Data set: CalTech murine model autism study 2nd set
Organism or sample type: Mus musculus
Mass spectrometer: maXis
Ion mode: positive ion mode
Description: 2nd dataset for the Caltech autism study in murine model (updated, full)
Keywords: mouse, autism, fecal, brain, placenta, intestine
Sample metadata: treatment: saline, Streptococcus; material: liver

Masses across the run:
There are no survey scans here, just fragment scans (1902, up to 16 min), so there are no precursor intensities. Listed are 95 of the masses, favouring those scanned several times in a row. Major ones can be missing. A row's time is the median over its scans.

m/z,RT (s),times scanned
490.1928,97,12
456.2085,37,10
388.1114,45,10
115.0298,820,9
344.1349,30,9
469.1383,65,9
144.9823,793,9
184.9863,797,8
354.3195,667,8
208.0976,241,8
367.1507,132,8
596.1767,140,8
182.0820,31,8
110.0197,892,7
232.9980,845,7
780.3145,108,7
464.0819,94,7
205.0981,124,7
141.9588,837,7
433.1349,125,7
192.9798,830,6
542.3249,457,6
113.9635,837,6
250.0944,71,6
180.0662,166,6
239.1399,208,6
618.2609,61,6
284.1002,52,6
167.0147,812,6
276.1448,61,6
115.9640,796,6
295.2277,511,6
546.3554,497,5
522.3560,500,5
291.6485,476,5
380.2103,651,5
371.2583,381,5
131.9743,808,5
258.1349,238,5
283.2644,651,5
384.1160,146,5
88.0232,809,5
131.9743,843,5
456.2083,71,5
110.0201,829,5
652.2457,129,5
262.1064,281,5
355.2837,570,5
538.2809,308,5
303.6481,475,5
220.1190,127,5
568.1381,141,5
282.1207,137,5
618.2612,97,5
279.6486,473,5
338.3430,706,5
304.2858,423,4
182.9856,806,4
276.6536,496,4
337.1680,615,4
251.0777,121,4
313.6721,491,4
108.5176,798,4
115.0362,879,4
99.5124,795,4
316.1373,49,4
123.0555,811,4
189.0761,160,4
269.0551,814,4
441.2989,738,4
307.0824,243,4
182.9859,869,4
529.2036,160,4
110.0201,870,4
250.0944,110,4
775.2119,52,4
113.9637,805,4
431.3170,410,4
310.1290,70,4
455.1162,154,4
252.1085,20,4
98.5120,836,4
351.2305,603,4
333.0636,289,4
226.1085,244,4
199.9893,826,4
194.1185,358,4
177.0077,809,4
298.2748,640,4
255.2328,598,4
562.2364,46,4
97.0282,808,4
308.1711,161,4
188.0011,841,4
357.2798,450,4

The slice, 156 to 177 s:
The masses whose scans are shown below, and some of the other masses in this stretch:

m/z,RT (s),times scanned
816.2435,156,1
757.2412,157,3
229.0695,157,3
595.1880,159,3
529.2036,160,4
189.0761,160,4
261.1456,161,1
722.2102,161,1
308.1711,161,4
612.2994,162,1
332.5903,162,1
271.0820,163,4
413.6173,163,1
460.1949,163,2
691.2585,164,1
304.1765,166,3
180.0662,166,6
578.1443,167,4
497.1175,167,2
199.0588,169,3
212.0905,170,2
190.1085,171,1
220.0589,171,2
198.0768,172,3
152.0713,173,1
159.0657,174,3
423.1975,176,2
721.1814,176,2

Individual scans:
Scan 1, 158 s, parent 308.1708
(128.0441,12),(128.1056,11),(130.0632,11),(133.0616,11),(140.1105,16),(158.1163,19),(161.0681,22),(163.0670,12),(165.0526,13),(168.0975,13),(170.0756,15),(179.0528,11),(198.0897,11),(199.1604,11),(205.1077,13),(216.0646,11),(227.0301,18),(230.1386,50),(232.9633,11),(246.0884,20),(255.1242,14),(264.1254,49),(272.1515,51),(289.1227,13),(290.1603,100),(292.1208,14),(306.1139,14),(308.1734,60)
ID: Losses from the precursor: H2O to 290.1603.

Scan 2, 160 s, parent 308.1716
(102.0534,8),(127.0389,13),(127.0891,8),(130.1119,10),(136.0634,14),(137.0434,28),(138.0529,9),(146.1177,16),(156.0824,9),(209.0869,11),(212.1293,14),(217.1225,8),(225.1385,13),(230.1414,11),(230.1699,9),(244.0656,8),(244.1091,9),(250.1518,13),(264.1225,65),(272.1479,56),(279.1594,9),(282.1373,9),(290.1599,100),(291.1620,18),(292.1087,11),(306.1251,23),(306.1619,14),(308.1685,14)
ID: Tentative composition C13H26NO7+. A better scan would help confirm this.

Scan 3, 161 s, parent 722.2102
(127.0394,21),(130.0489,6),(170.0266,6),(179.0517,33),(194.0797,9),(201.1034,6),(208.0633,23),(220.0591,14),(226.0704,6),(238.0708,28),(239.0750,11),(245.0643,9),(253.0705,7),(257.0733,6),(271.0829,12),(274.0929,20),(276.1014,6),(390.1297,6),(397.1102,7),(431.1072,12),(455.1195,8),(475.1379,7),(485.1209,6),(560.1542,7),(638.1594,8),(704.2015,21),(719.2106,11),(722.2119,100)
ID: Losses from the precursor: H2O to 704.2015, C6H10O5 to 560.1542. By mass alone: 127.0394 C6H7O3+.

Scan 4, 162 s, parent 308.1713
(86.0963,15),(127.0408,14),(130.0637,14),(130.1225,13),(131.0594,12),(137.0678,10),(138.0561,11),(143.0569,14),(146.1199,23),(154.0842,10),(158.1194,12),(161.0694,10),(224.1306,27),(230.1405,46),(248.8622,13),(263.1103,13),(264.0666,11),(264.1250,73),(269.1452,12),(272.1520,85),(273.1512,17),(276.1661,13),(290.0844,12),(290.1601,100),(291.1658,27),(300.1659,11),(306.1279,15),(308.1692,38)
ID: Tentative composition C13H26NO7+. A better scan would help confirm this.

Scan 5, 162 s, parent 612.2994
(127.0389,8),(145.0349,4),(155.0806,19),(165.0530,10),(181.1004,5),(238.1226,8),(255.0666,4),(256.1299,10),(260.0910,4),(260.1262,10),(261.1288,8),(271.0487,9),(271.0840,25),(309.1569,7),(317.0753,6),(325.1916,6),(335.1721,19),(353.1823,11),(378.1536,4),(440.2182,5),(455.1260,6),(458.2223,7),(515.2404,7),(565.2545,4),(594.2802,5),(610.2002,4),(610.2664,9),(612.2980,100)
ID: Unassigned.

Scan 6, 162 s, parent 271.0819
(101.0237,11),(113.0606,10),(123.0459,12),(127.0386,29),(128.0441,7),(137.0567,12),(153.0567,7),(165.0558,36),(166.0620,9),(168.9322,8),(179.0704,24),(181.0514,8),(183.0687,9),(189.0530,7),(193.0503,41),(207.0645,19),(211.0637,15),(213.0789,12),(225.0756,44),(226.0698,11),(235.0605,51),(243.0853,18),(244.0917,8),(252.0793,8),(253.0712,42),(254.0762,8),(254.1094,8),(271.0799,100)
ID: Losses from the precursor: H2O to 253.0712, 2 H2O to 235.0605, CH2O2 to 225.0756, CH2O2 + H2O to 207.0645. Formula candidates: C12H15O7+ 0.96. If right, neutral C12H14O7, [M+H]+. Under C12H15O7+: assigned product ions: 253.0712 C12H13O6+, 235.0605 C12H11O5+, 225.0756 C11H13O5+, 193.0503 C10H9O4+, 179.0704 C10H11O3+, 165.0558 C9H9O3+, 127.0386 C6H7O3+, 113.0606 C6H9O2+, 101.0237 C4H5O3+.

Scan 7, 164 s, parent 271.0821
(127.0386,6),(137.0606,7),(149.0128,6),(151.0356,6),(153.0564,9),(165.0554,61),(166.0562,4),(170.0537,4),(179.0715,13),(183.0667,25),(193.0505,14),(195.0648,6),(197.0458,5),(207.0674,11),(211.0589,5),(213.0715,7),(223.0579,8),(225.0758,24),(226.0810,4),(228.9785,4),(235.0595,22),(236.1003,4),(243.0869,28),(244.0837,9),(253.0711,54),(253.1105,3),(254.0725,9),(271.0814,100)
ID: Ion formula C12H15O7+; adduct and structure open.
Annotated peaks:
- 127.0386 C6H7O3+
- 137.0606 C8H9O2+
- 165.0554 C9H9O3+
- 179.0715 C10H11O3+ (loss of C2H4O4)
- 193.0505 C10H9O4+ (loss of C2H6O3)
- 195.0648 C10H11O4+ (loss of C2H4O3)
- 197.0458 C9H9O5+ (loss of C3H6O2)
- 225.0758 C11H13O5+ (loss of CH2O2)
- 235.0595 C12H11O5+ (loss of 2 H2O)
- 243.0869 C11H15O6+ (loss of CO)
- 253.0711 C12H13O6+ (loss of H2O)
- 271.0814 C12H15O7+ (precursor)

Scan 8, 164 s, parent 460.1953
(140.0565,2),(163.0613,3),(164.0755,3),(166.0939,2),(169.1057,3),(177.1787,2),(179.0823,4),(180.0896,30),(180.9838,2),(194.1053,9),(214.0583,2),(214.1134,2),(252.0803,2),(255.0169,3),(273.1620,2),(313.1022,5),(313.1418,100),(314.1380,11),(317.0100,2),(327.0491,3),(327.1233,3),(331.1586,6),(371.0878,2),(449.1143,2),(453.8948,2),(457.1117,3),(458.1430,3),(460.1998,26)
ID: Tentatively 5-methyltetrahydrofolic acid, CN1c2c(nc(N)[nH]c2=O)NCC1CNc1ccc(C(=O)NC(CCC(=O)O)C(=O)O)cc1 (C20H25N7O6, [M+H]+).
Structure candidates for C20H25N7O6 [M+H]+, most likely first:
- 5-methyltetrahydrofolic acid, CN1c2c(nc(N)[nH]c2=O)NCC1CNc1ccc(C(=O)NC(CCC(=O)O)C(=O)O)cc1 0.66
- none of these 0.34
Annotated peaks:
- 180.0896 C9H12N2O2+•
- 313.1418 C15H17N6O2+
- 460.1998 C20H26N7O6+ (precursor)

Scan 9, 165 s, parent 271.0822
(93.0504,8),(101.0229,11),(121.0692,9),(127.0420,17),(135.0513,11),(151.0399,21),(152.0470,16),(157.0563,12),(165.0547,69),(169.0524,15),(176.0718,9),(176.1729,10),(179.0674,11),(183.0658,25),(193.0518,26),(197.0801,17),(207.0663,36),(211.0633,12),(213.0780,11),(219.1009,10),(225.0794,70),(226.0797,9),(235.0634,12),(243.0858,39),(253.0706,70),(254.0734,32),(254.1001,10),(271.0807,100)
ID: Ion formula C12H15O7+; adduct and structure open. A better scan would help confirm this.

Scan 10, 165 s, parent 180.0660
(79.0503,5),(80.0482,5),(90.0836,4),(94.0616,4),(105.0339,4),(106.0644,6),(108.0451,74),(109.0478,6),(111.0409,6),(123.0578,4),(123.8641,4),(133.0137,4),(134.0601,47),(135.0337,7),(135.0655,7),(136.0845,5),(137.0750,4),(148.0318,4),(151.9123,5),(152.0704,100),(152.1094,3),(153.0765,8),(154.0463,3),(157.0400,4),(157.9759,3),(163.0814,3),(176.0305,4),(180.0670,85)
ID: Ion formula C9H10NO3+; adduct and structure open. A better scan would help confirm this.
Annotated peaks:
- 106.0644 C7H8N+ (loss of C2H2O3)
- 108.0451 C6H6NO+ (loss of C3H4O2)
- 134.0601 C8H8NO+ (loss of CH2O2)
- 152.0704 C8H10NO2+ (loss of CO)
- 180.0670 C9H10NO3+ (precursor)

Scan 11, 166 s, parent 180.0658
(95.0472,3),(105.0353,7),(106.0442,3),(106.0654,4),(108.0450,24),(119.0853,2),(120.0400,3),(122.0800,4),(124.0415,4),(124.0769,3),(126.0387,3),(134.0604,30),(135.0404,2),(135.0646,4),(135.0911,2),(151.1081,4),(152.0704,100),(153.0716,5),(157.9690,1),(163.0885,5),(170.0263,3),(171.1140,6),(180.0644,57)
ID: Ion C9H10NO3+, likely [M+H]+ of C9H9NO3; structure open. A better scan would help confirm this.
Annotated peaks:
- 108.0450 C6H6NO+ (loss of C3H4O2)
- 134.0604 C8H8NO+ (loss of CH2O2)
- 152.0704 C8H10NO2+ (loss of CO)
- 180.0644 C9H10NO3+ (precursor)

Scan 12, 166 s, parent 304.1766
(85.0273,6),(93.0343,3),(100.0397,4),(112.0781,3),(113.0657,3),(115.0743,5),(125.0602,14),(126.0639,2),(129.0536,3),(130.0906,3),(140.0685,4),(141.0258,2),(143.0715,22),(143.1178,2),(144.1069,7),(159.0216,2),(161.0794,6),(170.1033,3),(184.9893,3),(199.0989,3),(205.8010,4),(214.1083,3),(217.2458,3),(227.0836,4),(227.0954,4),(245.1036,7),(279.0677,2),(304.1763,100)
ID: Ion C14H26NO6+, likely [M+H]+ of C14H25NO6; structure open.

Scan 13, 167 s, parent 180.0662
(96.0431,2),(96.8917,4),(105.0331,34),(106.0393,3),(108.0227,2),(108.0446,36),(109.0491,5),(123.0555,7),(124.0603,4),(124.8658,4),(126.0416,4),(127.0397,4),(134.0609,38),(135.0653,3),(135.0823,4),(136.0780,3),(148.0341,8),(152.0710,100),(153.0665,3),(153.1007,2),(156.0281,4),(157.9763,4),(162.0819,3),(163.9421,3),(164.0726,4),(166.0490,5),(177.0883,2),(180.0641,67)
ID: Losses from the precursor: CO to 152.0710, CH2O2 to 134.0609, C2H5NO2 to 105.0331. Formula candidates: C9H10NO3+ 0.96. If right, neutral C9H9NO3, [M+H]+. Under C9H10NO3+: fragment formulas: 152.0710 C8H10NO2+, 134.0609 C8H8NO+, 127.0397 C6H7O3+, 108.0446 C6H6NO+, 105.0331 C7H5O+.

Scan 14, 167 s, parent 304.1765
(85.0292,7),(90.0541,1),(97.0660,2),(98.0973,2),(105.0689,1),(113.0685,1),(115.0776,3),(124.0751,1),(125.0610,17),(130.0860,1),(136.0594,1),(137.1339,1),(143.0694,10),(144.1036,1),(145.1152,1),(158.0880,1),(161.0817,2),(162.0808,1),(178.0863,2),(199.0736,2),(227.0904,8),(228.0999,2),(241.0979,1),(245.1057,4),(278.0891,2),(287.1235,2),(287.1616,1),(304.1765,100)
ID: Ion formula C14H26NO6+; adduct and structure open. A better scan would help confirm this.

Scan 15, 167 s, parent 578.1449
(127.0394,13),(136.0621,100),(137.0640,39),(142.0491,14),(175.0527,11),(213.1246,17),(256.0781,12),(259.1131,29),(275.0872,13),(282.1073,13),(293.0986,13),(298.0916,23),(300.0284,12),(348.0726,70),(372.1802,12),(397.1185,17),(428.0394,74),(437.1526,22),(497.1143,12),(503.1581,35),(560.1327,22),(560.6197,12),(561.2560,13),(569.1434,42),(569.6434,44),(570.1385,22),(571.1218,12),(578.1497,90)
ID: Losses from the precursor: H2O to 560.1327. By mass alone: 136.0621 C5H6N5+, 127.0394 C6H7O3+. Often a marker: 136.0621 (protonated adenine); isomers are possible. Formula candidates: C26H21FN7O8+ 0.50; C23H22F2N7O9+ 0.50.

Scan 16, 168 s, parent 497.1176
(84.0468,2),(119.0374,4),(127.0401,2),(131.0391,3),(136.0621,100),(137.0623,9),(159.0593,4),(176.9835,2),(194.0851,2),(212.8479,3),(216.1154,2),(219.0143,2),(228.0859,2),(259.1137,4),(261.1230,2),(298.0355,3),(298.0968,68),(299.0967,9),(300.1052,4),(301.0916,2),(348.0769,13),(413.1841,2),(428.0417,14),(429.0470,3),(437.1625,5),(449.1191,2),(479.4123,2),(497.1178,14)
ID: Tentative composition C18H22N6O9P+. A better scan would help confirm this.
Structure candidates for C18H21N6O9P [M+H]+, most likely first:
- 2-Amino-3-hydroxy-4-methylbenzoyl-AMP, Cc1ccc(C(=O)OP(=O)(O)OCC2OC(n3cnc4c(N)ncnc43)C(O)C2O)c(N)c1O 0.26
- Cc1ncc(COP(=O)(O)OC2C(CO)OC(n3cnc4c(N)ncnc43)C2O)c(C=O)c1O 0.04
- none of these 0.70
Annotated peaks:
- 136.0621 C5H6N5+
- 497.1178 C18H22N6O9P+ (precursor)

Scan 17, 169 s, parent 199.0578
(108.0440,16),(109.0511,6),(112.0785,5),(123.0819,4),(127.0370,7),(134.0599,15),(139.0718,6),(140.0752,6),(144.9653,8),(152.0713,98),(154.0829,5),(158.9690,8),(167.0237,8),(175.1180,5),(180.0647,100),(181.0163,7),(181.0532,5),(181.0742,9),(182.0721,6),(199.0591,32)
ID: By mass alone: 109.0511 C4H5N4+.

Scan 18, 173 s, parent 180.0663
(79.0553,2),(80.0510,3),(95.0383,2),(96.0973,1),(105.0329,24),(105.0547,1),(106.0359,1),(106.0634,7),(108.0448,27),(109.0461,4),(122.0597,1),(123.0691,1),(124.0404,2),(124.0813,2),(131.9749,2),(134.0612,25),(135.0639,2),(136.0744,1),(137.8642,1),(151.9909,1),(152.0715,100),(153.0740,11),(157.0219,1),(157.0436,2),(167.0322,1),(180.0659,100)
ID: Ion formula C9H10NO3+; adduct and structure open.
Structure candidates for C9H9NO3 [M+H]+, most likely first:
- CC1C(=O)OCc2ccc(C=O)n21 0.10
- none of these 0.90
Annotated peaks:
- 105.0329 C7H5O+ (loss of C2H5NO2)
- 108.0448 C6H6NO+ (loss of C3H4O2)
- 134.0612 C8H8NO+ (loss of CH2O2)
- 152.0715 C8H10NO2+ (loss of CO)
- 180.0659 C9H10NO3+ (precursor)

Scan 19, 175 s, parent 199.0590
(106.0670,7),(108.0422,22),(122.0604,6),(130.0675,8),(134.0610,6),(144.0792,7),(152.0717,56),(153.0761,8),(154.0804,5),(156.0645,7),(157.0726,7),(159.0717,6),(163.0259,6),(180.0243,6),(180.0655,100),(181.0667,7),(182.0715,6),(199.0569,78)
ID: By mass alone: 122.0604 C7H8NO+.

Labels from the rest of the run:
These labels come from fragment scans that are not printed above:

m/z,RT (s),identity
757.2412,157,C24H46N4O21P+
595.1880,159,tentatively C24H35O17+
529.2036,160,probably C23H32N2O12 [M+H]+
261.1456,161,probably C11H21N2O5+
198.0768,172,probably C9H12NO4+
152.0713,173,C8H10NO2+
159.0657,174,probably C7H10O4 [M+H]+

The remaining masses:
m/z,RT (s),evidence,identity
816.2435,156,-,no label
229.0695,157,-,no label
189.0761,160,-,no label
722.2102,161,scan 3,no label
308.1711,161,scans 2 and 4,tentatively C13H26NO7+
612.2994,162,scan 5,no label
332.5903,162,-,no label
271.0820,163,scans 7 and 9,C12H15O7+
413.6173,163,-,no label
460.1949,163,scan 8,"tentatively 5-methyltetrahydrofolic acid, C20H25N7O6 [M+H]+"
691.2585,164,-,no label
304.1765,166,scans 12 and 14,probably C14H25NO6 [M+H]+
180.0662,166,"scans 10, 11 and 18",probably C9H9NO3 [M+H]+
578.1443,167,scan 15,no label
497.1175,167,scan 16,tentatively C18H22N6O9P+
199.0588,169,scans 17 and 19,no label
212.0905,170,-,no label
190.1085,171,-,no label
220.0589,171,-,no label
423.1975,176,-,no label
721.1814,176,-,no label